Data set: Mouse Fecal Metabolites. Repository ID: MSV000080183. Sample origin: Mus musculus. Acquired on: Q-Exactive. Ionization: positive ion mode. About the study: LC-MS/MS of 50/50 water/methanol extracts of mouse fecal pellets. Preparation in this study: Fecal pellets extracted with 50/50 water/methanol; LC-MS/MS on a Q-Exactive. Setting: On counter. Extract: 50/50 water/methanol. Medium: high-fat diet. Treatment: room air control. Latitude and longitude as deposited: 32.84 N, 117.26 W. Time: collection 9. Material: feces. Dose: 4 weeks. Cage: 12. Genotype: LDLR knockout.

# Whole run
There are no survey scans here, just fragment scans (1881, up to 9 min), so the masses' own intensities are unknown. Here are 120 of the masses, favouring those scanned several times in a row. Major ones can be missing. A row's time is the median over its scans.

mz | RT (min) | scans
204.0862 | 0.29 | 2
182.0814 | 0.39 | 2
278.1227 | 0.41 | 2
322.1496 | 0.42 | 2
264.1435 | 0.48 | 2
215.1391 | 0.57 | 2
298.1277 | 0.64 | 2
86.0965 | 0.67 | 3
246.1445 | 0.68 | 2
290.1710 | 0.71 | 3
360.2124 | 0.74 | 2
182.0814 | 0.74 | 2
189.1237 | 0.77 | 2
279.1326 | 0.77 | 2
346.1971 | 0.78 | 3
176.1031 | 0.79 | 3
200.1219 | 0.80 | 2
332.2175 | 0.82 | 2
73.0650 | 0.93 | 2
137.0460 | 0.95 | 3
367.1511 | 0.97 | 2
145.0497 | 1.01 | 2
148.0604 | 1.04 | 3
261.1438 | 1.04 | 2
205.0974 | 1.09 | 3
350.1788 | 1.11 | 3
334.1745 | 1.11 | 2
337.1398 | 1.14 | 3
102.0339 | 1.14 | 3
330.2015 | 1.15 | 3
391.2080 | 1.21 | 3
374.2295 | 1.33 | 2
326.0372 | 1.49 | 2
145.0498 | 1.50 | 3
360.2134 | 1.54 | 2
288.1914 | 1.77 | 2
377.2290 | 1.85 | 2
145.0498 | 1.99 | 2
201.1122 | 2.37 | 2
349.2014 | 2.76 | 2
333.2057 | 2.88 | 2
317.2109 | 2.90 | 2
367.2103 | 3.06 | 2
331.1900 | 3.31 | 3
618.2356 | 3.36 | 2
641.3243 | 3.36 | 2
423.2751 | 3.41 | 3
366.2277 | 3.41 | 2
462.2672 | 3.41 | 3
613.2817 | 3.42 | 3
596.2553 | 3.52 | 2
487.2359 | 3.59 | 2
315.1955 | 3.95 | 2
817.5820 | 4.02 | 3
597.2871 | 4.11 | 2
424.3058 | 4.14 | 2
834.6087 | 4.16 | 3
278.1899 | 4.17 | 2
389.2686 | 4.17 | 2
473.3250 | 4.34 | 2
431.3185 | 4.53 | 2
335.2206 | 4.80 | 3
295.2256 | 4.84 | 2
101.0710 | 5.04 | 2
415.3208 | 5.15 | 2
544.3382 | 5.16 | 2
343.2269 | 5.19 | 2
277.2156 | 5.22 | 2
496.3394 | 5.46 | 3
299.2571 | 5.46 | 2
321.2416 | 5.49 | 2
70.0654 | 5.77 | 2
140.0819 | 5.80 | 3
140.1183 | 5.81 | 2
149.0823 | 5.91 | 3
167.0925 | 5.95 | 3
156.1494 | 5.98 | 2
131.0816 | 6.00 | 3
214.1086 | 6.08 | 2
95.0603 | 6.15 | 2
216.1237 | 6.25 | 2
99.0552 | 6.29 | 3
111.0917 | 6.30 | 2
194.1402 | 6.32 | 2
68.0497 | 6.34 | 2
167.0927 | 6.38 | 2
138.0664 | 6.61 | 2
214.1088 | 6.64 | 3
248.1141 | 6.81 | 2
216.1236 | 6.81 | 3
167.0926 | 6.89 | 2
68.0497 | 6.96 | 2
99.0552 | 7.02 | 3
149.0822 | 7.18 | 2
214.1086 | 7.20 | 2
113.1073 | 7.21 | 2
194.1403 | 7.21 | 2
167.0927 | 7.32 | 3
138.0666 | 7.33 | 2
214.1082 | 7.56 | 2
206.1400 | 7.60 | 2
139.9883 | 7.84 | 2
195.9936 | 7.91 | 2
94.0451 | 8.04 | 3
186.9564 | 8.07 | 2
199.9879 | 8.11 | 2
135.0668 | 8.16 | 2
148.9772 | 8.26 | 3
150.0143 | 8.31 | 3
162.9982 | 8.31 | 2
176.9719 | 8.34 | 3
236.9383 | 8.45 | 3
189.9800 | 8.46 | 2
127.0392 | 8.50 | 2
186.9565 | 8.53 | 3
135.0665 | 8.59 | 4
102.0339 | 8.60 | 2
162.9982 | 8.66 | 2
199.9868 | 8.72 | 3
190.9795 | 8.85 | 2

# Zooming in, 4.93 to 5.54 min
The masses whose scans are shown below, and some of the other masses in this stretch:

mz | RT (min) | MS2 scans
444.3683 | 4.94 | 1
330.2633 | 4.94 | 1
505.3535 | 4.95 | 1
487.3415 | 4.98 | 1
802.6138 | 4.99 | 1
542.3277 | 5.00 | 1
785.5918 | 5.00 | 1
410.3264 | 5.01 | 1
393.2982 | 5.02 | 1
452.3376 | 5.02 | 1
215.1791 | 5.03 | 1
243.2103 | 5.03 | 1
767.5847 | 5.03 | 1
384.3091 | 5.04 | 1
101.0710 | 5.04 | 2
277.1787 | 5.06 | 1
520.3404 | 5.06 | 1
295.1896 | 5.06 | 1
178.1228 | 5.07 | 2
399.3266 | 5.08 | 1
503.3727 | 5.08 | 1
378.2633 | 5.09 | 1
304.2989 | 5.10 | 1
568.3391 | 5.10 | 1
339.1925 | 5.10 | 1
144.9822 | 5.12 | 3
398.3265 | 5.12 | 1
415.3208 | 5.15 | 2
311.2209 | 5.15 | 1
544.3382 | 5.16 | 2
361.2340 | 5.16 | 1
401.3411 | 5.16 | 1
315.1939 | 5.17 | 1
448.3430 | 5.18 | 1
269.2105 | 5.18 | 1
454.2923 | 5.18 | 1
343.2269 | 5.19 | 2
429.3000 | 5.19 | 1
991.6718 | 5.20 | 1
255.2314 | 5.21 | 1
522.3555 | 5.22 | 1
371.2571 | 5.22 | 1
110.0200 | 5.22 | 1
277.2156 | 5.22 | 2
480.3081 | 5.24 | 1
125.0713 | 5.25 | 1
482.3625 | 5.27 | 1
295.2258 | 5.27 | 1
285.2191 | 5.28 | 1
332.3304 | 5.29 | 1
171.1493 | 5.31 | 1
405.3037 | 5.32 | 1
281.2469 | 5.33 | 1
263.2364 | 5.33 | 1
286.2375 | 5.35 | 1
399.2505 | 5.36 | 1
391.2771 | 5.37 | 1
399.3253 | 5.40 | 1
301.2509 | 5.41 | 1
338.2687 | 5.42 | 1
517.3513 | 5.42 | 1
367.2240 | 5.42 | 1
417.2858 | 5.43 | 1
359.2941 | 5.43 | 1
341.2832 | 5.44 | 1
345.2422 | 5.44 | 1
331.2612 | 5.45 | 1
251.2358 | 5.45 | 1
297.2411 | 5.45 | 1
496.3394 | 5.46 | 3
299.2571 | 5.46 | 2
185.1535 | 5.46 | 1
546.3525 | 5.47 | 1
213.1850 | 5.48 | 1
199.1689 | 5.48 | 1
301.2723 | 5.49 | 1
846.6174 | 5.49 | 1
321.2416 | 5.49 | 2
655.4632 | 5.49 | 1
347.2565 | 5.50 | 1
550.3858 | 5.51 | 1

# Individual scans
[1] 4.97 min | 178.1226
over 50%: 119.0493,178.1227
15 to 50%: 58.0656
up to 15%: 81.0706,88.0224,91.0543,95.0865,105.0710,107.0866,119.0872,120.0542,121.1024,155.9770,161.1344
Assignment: Ion formula C11H16NO+; adduct and structure open. (p = 1.00).
Chance of each structure for C11H16NO [M]+:
(3-formylphenyl)methyl-trimethylazanium, C[N+](C)(C)Cc1cccc(C=O)c1 (28%)
(2-formylphenyl)methyl-trimethylazanium, C[N+](C)(C)Cc1ccccc1C=O (27%)
trimethyl(phenacyl)azanium, C[N+](C)(C)CC(=O)c1ccccc1 (16%)
(4-formylphenyl)methyl-trimethylazanium, C[N+](C)(C)Cc1ccc(C=O)cc1 (4%)
something else (25%)
Peak assignments:
m/z 178.1227 precursor
m/z 119.0493 C8H7O+ (C3H9N lost)
m/z 105.0710 C8H9+ (C3H7NO lost)
m/z 95.0865 C7H11+ (C4H5NO lost)
m/z 91.0543 C7H7+ (C4H9NO lost)
m/z 58.0656 C3H8N+

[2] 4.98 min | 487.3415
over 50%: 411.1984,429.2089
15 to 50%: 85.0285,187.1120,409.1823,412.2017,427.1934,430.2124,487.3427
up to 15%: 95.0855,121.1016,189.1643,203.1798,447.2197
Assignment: Ion formula probably C30H47O5+. Some main peaks are unassigned, so the spectrum may be mixed.

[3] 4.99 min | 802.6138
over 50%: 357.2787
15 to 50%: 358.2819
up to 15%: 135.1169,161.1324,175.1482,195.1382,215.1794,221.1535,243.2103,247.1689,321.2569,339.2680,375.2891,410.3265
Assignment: Ion formula probably C48H84NO8+. Another ion of the same compound would help confirm this. (p = 0.90).
Peak assignments:
m/z 410.3265 C24H44NO4+
m/z 375.2891 C24H39O3+
m/z 357.2787 C24H37O2+
m/z 339.2680 C24H35O+
m/z 321.2569 C24H33+
m/z 221.1535 C14H21O2+
m/z 215.1794 C16H23+
m/z 195.1382 C12H19O2+
m/z 175.1482 C13H19+
m/z 135.1169 C10H15+

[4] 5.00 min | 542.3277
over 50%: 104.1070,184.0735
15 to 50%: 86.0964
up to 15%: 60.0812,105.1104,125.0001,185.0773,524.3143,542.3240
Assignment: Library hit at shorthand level: LPC 20:5 | C28H48NO7P | [M+H]+. Compound class: lysophosphatidylcholine.
Peak assignments:
m/z 542.3240 precursor
m/z 524.3143 C28H47NO6P+ (H2O lost)
m/z 184.0735 C5H15NO4P+
m/z 125.0001 C2H6O4P+
m/z 104.1070 C5H14NO+
m/z 86.0964 C5H12N+
m/z 60.0812 C3H10N+

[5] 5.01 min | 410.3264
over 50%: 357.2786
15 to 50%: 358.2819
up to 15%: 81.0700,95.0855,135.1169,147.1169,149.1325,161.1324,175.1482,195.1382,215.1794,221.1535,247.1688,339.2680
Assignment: Level 2: Deoxycholic acid | C24H40O4 | [M+NH4]+ | CC(CCC(=O)O)C1CCC2C3CCC4CC(O)CCC4(C)C3CC(O)C12C Could also be ChenoDeoxyCholic acid (CC(CCC(=O)O)C1CCC2C3C(O)CC4CC(O)CCC4(C)C3CCC12C).
Peak assignments:
m/z 357.2786 C24H37O2+ (2 H2O + NH3 lost)
m/z 339.2680 C24H35O+
m/z 221.1535 C14H21O2+
m/z 215.1794 C16H23+
m/z 195.1382 C12H19O2+
m/z 175.1482 C13H19+
m/z 161.1324 C12H17+
m/z 149.1325 C11H17+
m/z 147.1169 C11H15+
m/z 135.1169 C10H15+
m/z 95.0855 C7H11+
m/z 81.0700 C6H9+

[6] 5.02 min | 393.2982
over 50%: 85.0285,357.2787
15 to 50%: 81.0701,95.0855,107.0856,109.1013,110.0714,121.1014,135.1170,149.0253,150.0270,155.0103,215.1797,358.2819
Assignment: Comes out with scan 5, and together they fit one molecule, C24H40O4, as [M+NH4]+ there and [M+H]+ here. So this ion is probably C24H41O4+.
Chance of each structure:
Hyodeoxycholic acid, CC(CCC(=O)O)C1CCC2C3CC(O)C4CC(O)CCC4(C)C3CCC12C as [M+H]+ (7%)
1beta,3alpha-Dihydroxy-5beta-cholan-24-oic Acid, CC(CCC(=O)O)C1CCC2C3CCC4CC(O)CC(O)C4(C)C3CCC12C as [M+H]+ (6%)
Deoxycholic acid, CC(CCC(=O)O)C1CCC2C3CCC4CC(O)CCC4(C)C3CC(O)C12C as [M+H]+ (6%)
CC(CCC(=O)O)C1CCC(C)C2C(O)CC3CC(O)CCC3(C)C2CC(O)C1 as [M+H-H2O]+ (6%)
CC(CCC(=O)O)C1CCC2C3CCC4CC(O)CCC4(C)C3C(O)CC12C as [M+H]+ (5%)
something else (70%)
Peak assignments:
m/z 357.2787 C24H37O2+ (2 H2O lost)
m/z 215.1797 C16H23+
m/z 135.1170 C10H15+
m/z 121.1014 C9H13+
m/z 109.1013 C8H13+
m/z 107.0856 C8H11+
m/z 95.0855 C7H11+
m/z 85.0285 C4H5O2+
m/z 81.0701 C6H9+

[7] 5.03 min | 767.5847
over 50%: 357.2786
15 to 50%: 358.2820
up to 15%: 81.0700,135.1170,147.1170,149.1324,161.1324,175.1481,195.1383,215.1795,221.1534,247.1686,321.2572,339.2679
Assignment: Tentatively CC(CCC(=O)OC1CCC2(C)C(CCC3C2CC(O)C2(C)C(C(C)CCC(=O)O)CCC32)C1)C1CCC2C3CCC4CC(O)CCC4(C)C3CC(O)C12C or a related isomer (C48H78O7, [M+H]+). (p = 0.51). Likely class: Steroids and steroid derivatives.
Peak assignments:
m/z 357.2786 C24H37O2+
m/z 339.2679 C24H35O+
m/z 321.2572 C24H33+
m/z 247.1686 C16H23O2+
m/z 221.1534 C14H21O2+
m/z 215.1795 C16H23+
m/z 195.1383 C12H19O2+
m/z 175.1481 C13H19+
m/z 161.1324 C12H17+
m/z 149.1324 C11H17+
m/z 147.1170 C11H15+
m/z 135.1170 C10H15+
m/z 81.0700 C6H9+

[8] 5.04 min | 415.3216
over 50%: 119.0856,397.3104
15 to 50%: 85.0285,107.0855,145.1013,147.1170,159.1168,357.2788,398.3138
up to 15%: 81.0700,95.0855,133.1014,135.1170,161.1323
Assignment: Ion formula C27H43O3+; adduct and structure open. (p = 1.00). Likely class: Steroids and steroid derivatives.
Peak assignments:
m/z 397.3104 C27H41O2+ (H2O lost)
m/z 357.2788 C24H37O2+ (C3H6O lost)
m/z 161.1323 C12H17+
m/z 159.1168 C12H15+
m/z 147.1170 C11H15+
m/z 145.1013 C11H13+
m/z 135.1170 C10H15+
m/z 133.1014 C10H13+
m/z 119.0856 C9H11+
m/z 107.0855 C8H11+
m/z 95.0855 C7H11+
m/z 85.0285 C4H5O2+
m/z 81.0700 C6H9+

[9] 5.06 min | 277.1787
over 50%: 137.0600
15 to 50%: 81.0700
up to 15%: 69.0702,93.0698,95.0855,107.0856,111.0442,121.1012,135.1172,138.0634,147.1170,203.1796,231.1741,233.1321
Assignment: Ion formula C17H25O3+; adduct and structure open. This scan alone may not settle the call. (p = 0.93).
Peak assignments:
m/z 231.1741 C16H23O+ (CH2O2 lost)
m/z 203.1796 C15H23+ (C2H2O3 lost)
m/z 147.1170 C11H15+
m/z 137.0600 C8H9O2+
m/z 135.1172 C10H15+
m/z 121.1012 C9H13+
m/z 111.0442 C6H7O2+
m/z 107.0856 C8H11+
m/z 95.0855 C7H11+
m/z 93.0698 C7H9+
m/z 81.0700 C6H9+
m/z 69.0702 C5H9+

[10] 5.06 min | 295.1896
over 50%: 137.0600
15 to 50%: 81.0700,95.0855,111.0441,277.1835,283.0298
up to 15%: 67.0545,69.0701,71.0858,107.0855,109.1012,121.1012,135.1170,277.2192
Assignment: C17H27O4+; most likely C17H26O4 as [M+H]+. No structure assigned. (p = 0.84).
Chance of each structure for C17H26O4 [M+H]+:
6-Gingerol, CCCCCC(O)CC(=O)CCc1ccc(O)c(OC)c1 (30%)
10-(4-hydroxy-3-methoxyphenyl)decanoic acid, COc1cc(CCCCCCCCCC(=O)O)ccc1O (10%)
Nordihydrocapsiate, COc1cc(COC(=O)CCCCCC(C)C)ccc1O (3%)
3-hydroxy-1-(4-hydroxy-3-methoxyphenyl)decan-2-one, CCCCCCCC(O)C(=O)Cc1ccc(O)c(OC)c1 (3%)
something else (54%)
Peak assignments:
m/z 137.0600 C8H9O2+
m/z 135.1170 C10H15+
m/z 121.1012 C9H13+
m/z 111.0441 C6H7O2+
m/z 109.1012 C8H13+
m/z 107.0855 C8H11+
m/z 95.0855 C7H11+
m/z 81.0700 C6H9+
m/z 71.0858 C5H11+
m/z 69.0701 C5H9+
m/z 67.0545 C5H7+

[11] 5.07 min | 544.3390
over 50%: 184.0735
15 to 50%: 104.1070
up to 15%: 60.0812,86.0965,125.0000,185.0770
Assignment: Lipid: LPC 20:4 (C28H50NO7P, [M+H]+).
Peak assignments:
m/z 184.0735 C5H15NO4P+
m/z 125.0000 C2H6O4P+
m/z 104.1070 C5H14NO+
m/z 86.0965 C5H12N+

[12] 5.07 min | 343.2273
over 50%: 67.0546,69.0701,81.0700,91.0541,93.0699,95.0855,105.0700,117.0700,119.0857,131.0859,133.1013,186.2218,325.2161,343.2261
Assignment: Ion formula C22H31O3+; adduct and structure open. (p = 1.00).
Peak assignments:
m/z 343.2261 precursor
m/z 325.2161 C22H29O2+ (H2O lost)
m/z 133.1013 C10H13+
m/z 131.0859 C10H11+
m/z 119.0857 C9H11+
m/z 117.0700 C9H9+
m/z 105.0700 C8H9+
m/z 95.0855 C7H11+
m/z 93.0699 C7H9+
m/z 91.0541 C7H7+
m/z 81.0700 C6H9+
m/z 69.0701 C5H9+
m/z 67.0546 C5H7+

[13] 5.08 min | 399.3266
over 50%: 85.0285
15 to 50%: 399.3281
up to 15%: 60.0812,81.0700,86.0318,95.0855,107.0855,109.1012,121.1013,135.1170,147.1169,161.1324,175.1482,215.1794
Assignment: Ion formula C27H43O2+; adduct and structure open. (p = 0.98). Likely class: Steroids and steroid derivatives.
Peak assignments:
m/z 399.3281 precursor
m/z 215.1794 C16H23+
m/z 175.1482 C13H19+
m/z 161.1324 C12H17+
m/z 147.1169 C11H15+
m/z 135.1170 C10H15+
m/z 121.1013 C9H13+
m/z 109.1012 C8H13+
m/z 107.0855 C8H11+
m/z 95.0855 C7H11+
m/z 85.0285 C4H5O2+
m/z 81.0700 C6H9+

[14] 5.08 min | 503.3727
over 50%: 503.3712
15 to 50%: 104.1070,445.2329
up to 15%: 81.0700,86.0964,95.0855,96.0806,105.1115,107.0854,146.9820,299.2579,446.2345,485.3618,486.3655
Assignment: Mass differences fit H2O to 485.3618. Fragments with one fitting formula: 104.1070 C5H14NO+, 95.0855 C7H11+, 86.0964 C5H12N+. Often a marker: 104.1070 (choline), 86.0964 (leucine or isoleucine immonium); isomers are possible. Formula: undetermined. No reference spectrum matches.

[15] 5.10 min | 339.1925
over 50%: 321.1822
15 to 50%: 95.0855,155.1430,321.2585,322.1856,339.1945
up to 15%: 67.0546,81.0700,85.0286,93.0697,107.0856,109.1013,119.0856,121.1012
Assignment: [M+Na]+ of C20H28O3; best candidate, uncertain: CC(C)(O)c1ccc2c(c1)CCC1C(C)(C(=O)O)CCCC21C. (p = 0.53).
Chance of each structure for C20H28O3 [M+Na]+:
CC(C)(O)c1ccc2c(c1)CCC1C(C)(C(=O)O)CCCC21C (53%)
CC(C)c1ccc2c(c1)C(O)CC1C(C)(C(=O)O)CCCC21C (10%)
CC(C)c1ccc2c(c1)CCC1C(C)(C(=O)O)CC(O)CC21C (3%)
something else (34%)
Peak assignments:
m/z 339.1945 precursor
m/z 321.1822 C20H26NaO2+ (H2O lost)
m/z 155.1430 C10H19O+
m/z 121.1012 C9H13+
m/z 119.0856 C9H11+
m/z 109.1013 C8H13+
m/z 107.0856 C8H11+
m/z 95.0855 C7H11+
m/z 93.0697 C7H9+
m/z 85.0286 C4H5O2+
m/z 81.0700 C6H9+
m/z 67.0546 C5H7+

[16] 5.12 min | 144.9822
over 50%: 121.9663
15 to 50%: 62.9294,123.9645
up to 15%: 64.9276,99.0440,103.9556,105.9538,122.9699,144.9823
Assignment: Likely inorganic or metal-containing ion. (p = 0.80)

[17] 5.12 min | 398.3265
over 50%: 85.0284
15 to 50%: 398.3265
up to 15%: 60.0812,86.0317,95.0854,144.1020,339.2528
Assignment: Ion formula probably C23H44NO4+. (p = 0.80).
Peak assignments:
m/z 398.3265 precursor
m/z 85.0284 C4H5O2+
m/z 60.0812 C3H10N+

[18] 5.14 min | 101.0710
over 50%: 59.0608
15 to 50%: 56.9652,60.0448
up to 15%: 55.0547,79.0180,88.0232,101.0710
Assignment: C4H9N2O+; most likely C4H8N2O as [M+H]+. No structure assigned. (p = 0.79).
Chance of each structure for C4H8N2O [M+H]+:
N-(1-aminoethenyl)acetamide, C=C(N)NC(C)=O (19%)
N-(methyliminomethyl)acetamide, CN=CNC(C)=O (7%)
something else (74%)
Peak assignments:
m/z 101.0710 precursor
m/z 60.0448 C2H6NO+ (C2H3N lost)
m/z 59.0608 C2H7N2+ (C2H2O lost)

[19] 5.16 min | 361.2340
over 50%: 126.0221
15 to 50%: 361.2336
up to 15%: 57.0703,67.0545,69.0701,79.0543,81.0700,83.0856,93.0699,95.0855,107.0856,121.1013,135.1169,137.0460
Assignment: Ion formula probably C20H34NaO4+. This scan alone may not settle the call. Some main peaks are unassigned, so the spectrum may be mixed.

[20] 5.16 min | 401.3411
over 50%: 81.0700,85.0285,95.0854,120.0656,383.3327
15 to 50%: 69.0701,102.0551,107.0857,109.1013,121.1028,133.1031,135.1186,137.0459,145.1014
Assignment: Ion formula C27H45O2+; adduct and structure open. This scan alone may not settle the call.

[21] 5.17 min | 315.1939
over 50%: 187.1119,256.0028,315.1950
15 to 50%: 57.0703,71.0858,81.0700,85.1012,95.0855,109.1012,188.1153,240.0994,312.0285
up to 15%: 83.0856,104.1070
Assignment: [M+H]+ of C20H26O3; best candidate, uncertain: CC(C)c1ccc2c(c1)C(=O)CC1C(C)(C(=O)O)CCCC21C. (p = 0.52).
Chance of each structure for C20H26O3 [M+H]+:
CC(C)c1ccc2c(c1)C(=O)CC1C(C)(C(=O)O)CCCC21C (52%)
CC(C)c1ccc2c(c1)C(=O)CC1C(C)(OC=O)CCCC21C (8%)
CC(C)c1ccc2c(c1)C(=O)CC1(C)C(C(=O)O)CCCC21C (5%)
something else (35%)
Peak assignments:
m/z 315.1950 precursor
m/z 187.1119 C13H15O+
m/z 109.1012 C8H13+
m/z 95.0855 C7H11+
m/z 85.1012 C6H13+
m/z 83.0856 C6H11+
m/z 81.0700 C6H9+
m/z 71.0858 C5H11+
m/z 57.0703 C4H9+

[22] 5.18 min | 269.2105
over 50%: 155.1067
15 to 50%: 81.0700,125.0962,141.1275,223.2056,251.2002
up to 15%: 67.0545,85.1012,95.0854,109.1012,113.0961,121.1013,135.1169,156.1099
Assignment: Ion formula C16H29O3+; adduct and structure open. (p = 0.99).
Peak assignments:
m/z 251.2002 C16H27O2+ (H2O lost)
m/z 223.2056 C15H27O+ (CH2O2 lost)
m/z 155.1067 C9H15O2+
m/z 141.1275 C9H17O+
m/z 135.1169 C10H15+
m/z 125.0962 C8H13O+
m/z 121.1013 C9H13+
m/z 113.0961 C7H13O+
m/z 109.1012 C8H13+
m/z 95.0854 C7H11+
m/z 85.1012 C6H13+
m/z 81.0700 C6H9+
m/z 67.0545 C5H7+

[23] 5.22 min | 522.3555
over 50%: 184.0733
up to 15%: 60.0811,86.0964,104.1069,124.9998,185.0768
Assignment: LPC 18:1, C26H52NO7P, [M+H]+; lysophosphatidylcholine by its class-specific fragments.
Peak assignments:
m/z 184.0733 C5H15NO4P+
m/z 124.9998 C2H6O4P+
m/z 104.1069 C5H14NO+
m/z 86.0964 C5H12N+

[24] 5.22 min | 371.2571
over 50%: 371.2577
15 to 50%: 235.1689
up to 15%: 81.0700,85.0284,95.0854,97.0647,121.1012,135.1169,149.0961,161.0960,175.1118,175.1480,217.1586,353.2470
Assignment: [M+H]+ of C24H34O3, probably 3-oxochola-4,6-dien-24-oate, CC(CCC(=O)O)C1CCC2C3C=CC4=CC(=O)CCC4(C)C3CCC12C. (p = 0.86). Likely class: Steroids and steroid derivatives.
Chance of each structure for C24H34O3 [M+H]+:
3-oxochola-4,6-dien-24-oate, CC(CCC(=O)O)C1CCC2C3C=CC4=CC(=O)CCC4(C)C3CCC12C (86%)
C=CCC1CC2=CC(=O)CCC2(C)C2CCC3(C)C(CC(=O)O)CCC3C12 (3%)
something else (11%)
Peak assignments:
m/z 371.2577 precursor
m/z 353.2470 C24H33O2+ (H2O lost)
m/z 235.1689 C15H23O2+
m/z 217.1586 C15H21O+
m/z 175.1480 C13H19+
m/z 175.1118 C12H15O+
m/z 161.0960 C11H13O+
m/z 149.0961 C10H13O+
m/z 135.1169 C10H15+
m/z 121.1012 C9H13+
m/z 97.0647 C6H9O+
m/z 95.0854 C7H11+
m/z 85.0284 C4H5O2+
m/z 81.0700 C6H9+

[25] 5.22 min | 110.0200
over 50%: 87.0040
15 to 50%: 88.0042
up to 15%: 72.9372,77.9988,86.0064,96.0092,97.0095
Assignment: Likely inorganic or metal-containing ion. This scan alone may not settle the call. (p = 0.89)

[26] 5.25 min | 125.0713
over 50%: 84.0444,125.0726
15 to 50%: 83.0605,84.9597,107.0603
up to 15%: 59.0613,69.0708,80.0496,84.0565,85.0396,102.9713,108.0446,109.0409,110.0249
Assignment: Ion formula C6H9N2O+; adduct and structure open. (p = 0.97).
Peak assignments:
m/z 109.0409 C5H5N2O+ (CH4 lost)
m/z 108.0446 C6H6NO+ (NH3 lost)
m/z 107.0603 C6H7N2+ (H2O lost)
m/z 85.0396 C3H5N2O+ (C3H4 lost)
m/z 84.0444 C4H6NO+ (C2H3N lost)
m/z 83.0605 C4H7N2+ (C2H2O lost)
m/z 80.0496 C5H6N+ (CH3NO lost)
m/z 69.0708 C5H9+ (CN2O lost)
m/z 59.0613 C2H7N2+ (C4H2O lost)

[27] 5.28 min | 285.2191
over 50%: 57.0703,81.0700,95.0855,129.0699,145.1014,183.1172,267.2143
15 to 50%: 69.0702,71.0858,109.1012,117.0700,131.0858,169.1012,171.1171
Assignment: Fragments with one fitting formula: 169.1012 C13H13+, 129.0699 C10H9+, 109.1012 C8H13+, 95.0855 C7H11+, 81.0700 C6H9+, 71.0858 C5H11+, 69.0702 C5H9+, 57.0703 C4H9+. Formula: undetermined. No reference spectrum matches.

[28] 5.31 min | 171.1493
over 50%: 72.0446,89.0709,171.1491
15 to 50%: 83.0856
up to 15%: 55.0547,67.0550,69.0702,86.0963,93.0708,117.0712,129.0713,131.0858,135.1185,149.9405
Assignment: [M+H]+ of C9H18N2O; best candidate, uncertain: 3-Cyclohexyl-1,1-dimethylurea, CN(C)C(=O)NC1CCCCC1. (p = 0.59).
Chance of each structure for C9H18N2O [M+H]+:
3-Cyclohexyl-1,1-dimethylurea, CN(C)C(=O)NC1CCCCC1 (59%)
something else (41%)
Peak assignments:
m/z 171.1491 precursor
m/z 93.0708 C7H9+
m/z 89.0709 C3H9N2O+ (C6H10 lost)
m/z 86.0963 C5H12N+ (C4H7NO lost)
m/z 83.0856 C6H11+ (C3H8N2O lost)
m/z 72.0446 C3H6NO+ (C6H13N lost)
m/z 69.0702 C5H9+
m/z 67.0550 C5H7+
m/z 55.0547 C4H7+

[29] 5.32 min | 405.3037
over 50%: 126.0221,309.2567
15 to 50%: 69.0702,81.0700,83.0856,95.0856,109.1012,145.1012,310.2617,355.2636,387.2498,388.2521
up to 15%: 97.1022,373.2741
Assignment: Ion formula C25H41O4+; adduct and structure open. (p = 0.97). Likely class: Steroids and steroid derivatives.
Peak assignments:
m/z 373.2741 C24H37O3+ (CH4O lost)
m/z 355.2636 C24H35O2+
m/z 309.2567 C23H33+
m/z 145.1012 C11H13+
m/z 109.1012 C8H13+
m/z 97.1022 C7H13+
m/z 95.0856 C7H11+
m/z 83.0856 C6H11+
m/z 81.0700 C6H9+
m/z 69.0702 C5H9+

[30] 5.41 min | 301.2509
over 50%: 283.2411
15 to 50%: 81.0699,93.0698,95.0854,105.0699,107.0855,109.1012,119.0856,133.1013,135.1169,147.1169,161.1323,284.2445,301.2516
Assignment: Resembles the [M+H-H2O]+ spectrum of FA 20:4;O (m/z 303.2319); the precursor differs by +CH2 -O. Ion formula C21H33O+. Treat the relationship as a lead only.
Peak assignments:
m/z 301.2516 precursor
m/z 283.2411 C21H31+ (H2O lost)
m/z 161.1323 C12H17+
m/z 147.1169 C11H15+
m/z 135.1169 C10H15+
m/z 133.1013 C10H13+
m/z 119.0856 C9H11+
m/z 109.1012 C8H13+
m/z 107.0855 C8H11+
m/z 105.0699 C8H9+
m/z 95.0854 C7H11+
m/z 93.0698 C7H9+
m/z 81.0699 C6H9+

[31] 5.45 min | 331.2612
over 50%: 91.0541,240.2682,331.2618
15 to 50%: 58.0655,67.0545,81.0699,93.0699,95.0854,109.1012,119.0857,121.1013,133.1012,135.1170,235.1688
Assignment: Ion formula C22H35O2+; adduct and structure open. (p = 1.00).
Peak assignments:
m/z 331.2618 precursor
m/z 235.1688 C15H23O2+ (C7H12 lost)
m/z 135.1170 C10H15+
m/z 133.1012 C10H13+
m/z 121.1013 C9H13+
m/z 119.0857 C9H11+
m/z 109.1012 C8H13+
m/z 95.0854 C7H11+
m/z 93.0699 C7H9+
m/z 91.0541 C7H7+
m/z 81.0699 C6H9+
m/z 67.0545 C5H7+

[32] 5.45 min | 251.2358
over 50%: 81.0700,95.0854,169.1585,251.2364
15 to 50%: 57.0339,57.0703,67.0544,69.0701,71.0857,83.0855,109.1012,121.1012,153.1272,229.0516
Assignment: Ion formula C17H31O+; adduct and structure open. (p = 1.00). Likely class: Organooxygen compounds.
Peak assignments:
m/z 251.2364 precursor
m/z 169.1585 C11H21O+ (C6H10 lost)
m/z 153.1272 C10H17O+ (C7H14 lost)
m/z 121.1012 C9H13+
m/z 109.1012 C8H13+
m/z 95.0854 C7H11+
m/z 83.0855 C6H11+
m/z 81.0700 C6H9+
m/z 71.0857 C5H11+
m/z 69.0701 C5H9+
m/z 67.0544 C5H7+
m/z 57.0703 C4H9+
m/z 57.0339 C3H5O+

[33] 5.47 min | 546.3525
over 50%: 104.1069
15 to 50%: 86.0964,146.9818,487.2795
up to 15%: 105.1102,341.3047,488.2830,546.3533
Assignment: Ion formula C26H54NNaO7P+; adduct and structure open. (p = 1.00). Likely class: Glycerophospholipids.
Peak assignments:
m/z 546.3533 precursor
m/z 487.2795 C23H45NaO7P+ (C3H9N lost)
m/z 341.3047 C21H41O3+
m/z 146.9818 C2H5NaO4P+
m/z 104.1069 C5H14NO+
m/z 86.0964 C5H12N+

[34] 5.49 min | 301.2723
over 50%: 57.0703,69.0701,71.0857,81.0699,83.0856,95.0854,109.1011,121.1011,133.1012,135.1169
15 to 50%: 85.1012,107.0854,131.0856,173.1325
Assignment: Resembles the [M+H]+ spectrum of FA 18:2;O (m/z 297.2424); the precursor differs by +H4. Ion C18H37O3+, neutral C18H36O3. Most simply four more hydrogens, position undetermined. Treat the relationship as a lead only.
Peak assignments:
m/z 135.1169 C10H15+
m/z 133.1012 C10H13+
m/z 121.1011 C9H13+
m/z 109.1011 C8H13+
m/z 107.0854 C8H11+
m/z 95.0854 C7H11+
m/z 85.1012 C6H13+
m/z 83.0856 C6H11+
m/z 81.0699 C6H9+
m/z 71.0857 C5H11+
m/z 69.0701 C5H9+
m/z 57.0703 C4H9+

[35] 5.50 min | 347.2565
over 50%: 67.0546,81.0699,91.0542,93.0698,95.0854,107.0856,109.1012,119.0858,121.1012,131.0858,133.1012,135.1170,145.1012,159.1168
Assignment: Ion formula C22H35O3+; adduct and structure open. (p = 1.00).
Peak assignments:
m/z 159.1168 C12H15+
m/z 145.1012 C11H13+
m/z 135.1170 C10H15+
m/z 133.1012 C10H13+
m/z 131.0858 C10H11+
m/z 121.1012 C9H13+
m/z 119.0858 C9H11+
m/z 109.1012 C8H13+
m/z 107.0856 C8H11+
m/z 95.0854 C7H11+
m/z 93.0698 C7H9+
m/z 91.0542 C7H7+
m/z 81.0699 C6H9+
m/z 67.0546 C5H7+

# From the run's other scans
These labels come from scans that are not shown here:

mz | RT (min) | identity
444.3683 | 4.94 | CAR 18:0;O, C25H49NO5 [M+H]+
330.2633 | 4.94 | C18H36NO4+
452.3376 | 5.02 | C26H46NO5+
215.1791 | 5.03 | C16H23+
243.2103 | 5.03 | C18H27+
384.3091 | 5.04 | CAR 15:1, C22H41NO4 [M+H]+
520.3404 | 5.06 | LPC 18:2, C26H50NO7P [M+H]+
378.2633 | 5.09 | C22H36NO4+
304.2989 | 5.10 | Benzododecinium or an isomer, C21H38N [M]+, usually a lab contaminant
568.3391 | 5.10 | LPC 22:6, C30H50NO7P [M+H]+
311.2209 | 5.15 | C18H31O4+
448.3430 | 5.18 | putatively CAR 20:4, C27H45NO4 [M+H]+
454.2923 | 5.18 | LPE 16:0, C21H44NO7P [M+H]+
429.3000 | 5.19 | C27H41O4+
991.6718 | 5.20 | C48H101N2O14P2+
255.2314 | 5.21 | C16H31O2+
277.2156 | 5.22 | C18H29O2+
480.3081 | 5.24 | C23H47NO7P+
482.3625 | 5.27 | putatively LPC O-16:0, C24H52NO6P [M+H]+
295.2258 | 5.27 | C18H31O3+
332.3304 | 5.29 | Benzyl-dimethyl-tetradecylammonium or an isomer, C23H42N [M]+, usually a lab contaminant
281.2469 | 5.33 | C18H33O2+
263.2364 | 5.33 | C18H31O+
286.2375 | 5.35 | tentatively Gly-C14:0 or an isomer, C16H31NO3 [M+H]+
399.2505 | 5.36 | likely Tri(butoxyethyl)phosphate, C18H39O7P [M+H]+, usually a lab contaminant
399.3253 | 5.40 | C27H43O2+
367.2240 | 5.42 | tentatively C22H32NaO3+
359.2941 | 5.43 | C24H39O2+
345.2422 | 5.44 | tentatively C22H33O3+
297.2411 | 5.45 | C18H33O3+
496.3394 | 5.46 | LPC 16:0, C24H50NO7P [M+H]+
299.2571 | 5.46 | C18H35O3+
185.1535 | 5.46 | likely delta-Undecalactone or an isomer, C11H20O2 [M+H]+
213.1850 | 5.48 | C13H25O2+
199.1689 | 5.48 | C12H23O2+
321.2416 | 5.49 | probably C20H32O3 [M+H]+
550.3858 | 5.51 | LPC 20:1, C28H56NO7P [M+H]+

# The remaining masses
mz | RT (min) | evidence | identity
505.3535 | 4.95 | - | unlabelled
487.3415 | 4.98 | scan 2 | tentatively C30H47O5+ (the spectrum may be mixed)
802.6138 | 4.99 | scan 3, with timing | probably [2M+NH4]+ of the molecule that gives 410.3264 (putatively Deoxycholic acid or an isomer)
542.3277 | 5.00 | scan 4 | putatively LPC 20:5, C28H48NO7P [M+H]+
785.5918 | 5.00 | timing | probably [2M+H]+ of the molecule that gives 410.3264 (putatively Deoxycholic acid or an isomer)
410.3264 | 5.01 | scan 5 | putatively Deoxycholic acid or an isomer, C24H40O4 [M+NH4]+
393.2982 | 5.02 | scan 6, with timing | probably [M+H]+ of the molecule that gives 410.3264 (putatively Deoxycholic acid or an isomer)
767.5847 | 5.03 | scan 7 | tentatively CC(CCC(=O)OC1CCC2(C)C(CCC3C2CC(O)C2(C)C(C(C)CCC(=O)O)CCC32)C1)C1CCC2C3CCC4CC(O)CCC4(C)C3CC(O)C12C or an isomer, C48H78O7 [M+H]+
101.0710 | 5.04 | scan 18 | probably C4H8N2O [M+H]+
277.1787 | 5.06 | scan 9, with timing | probably [M+H-H2O]+ of the molecule that gives 295.1896 (C17H26O4)
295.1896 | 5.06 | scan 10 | probably C17H26O4 [M+H]+
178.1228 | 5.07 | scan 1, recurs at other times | C11H16NO+ (perhaps background, or a peak's tail)
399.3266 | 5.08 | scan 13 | C27H43O2+
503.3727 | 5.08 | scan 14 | unlabelled
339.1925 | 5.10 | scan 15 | tentatively CC(C)(O)c1ccc2c(c1)CCC1C(C)(C(=O)O)CCCC21C, C20H28O3 [M+Na]+
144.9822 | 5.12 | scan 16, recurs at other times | probably an inorganic or metal-containing ion (perhaps background, or a peak's tail)
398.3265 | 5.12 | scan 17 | tentatively C23H44NO4+
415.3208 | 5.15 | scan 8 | C27H43O3+
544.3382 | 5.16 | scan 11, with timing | LPC 20:4, C28H50NO7P [M+H]+, though it may just be [M+Na]+ of the molecule that gives 522.3555 (LPC 18:1)
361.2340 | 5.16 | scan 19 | tentatively C20H34NaO4+ (the spectrum may be mixed)
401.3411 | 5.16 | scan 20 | probably C27H45O2+
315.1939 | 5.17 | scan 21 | tentatively CC(C)c1ccc2c(c1)C(=O)CC1C(C)(C(=O)O)CCCC21C, C20H26O3 [M+H]+
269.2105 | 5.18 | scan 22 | C16H29O3+
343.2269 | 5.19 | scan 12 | C22H31O3+
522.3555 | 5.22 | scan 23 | LPC 18:1, C26H52NO7P [M+H]+
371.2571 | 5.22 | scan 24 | likely 3-oxochola-4,6-dien-24-oate, C24H34O3 [M+H]+
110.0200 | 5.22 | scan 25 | probably an inorganic or metal-containing ion
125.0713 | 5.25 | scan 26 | C6H9N2O+
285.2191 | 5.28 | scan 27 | unlabelled
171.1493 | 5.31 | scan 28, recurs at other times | tentatively 3-Cyclohexyl-1,1-dimethylurea, C9H18N2O [M+H]+ (perhaps background, or a peak's tail)
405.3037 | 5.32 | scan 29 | C25H41O4+
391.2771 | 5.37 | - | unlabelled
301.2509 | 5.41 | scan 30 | C21H33O+
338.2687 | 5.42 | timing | probably [M+NH4]+ of the molecule that gives 321.2416 (C20H32O3)
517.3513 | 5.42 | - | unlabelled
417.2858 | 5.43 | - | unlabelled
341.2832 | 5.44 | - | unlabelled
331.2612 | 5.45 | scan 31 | C22H35O2+
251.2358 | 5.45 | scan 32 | C17H31O+
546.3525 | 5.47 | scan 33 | C26H54NNaO7P+
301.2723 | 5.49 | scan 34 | probably C18H36O3 [M+H]+
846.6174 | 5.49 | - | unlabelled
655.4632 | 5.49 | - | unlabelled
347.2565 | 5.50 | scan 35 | C22H35O3+

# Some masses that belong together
- At 5.01 min, 4 masses probably come from one molecule, putatively Deoxycholic acid or an isomer (C24H40O4): 410.3264 [M+NH4]+, 393.2982 [M+H]+, 785.5918 [2M+H]+ and 802.6138 [2M+NH4]+.
- At 5.06 min, 2 masses probably come from one molecule, C17H26O4: 295.1896 [M+H]+ and 277.1787 [M+H-H2O]+.
- At 5.49 min, 2 masses probably come from one molecule, C20H32O3: 321.2416 [M+H]+ and 338.2687 [M+NH4]+.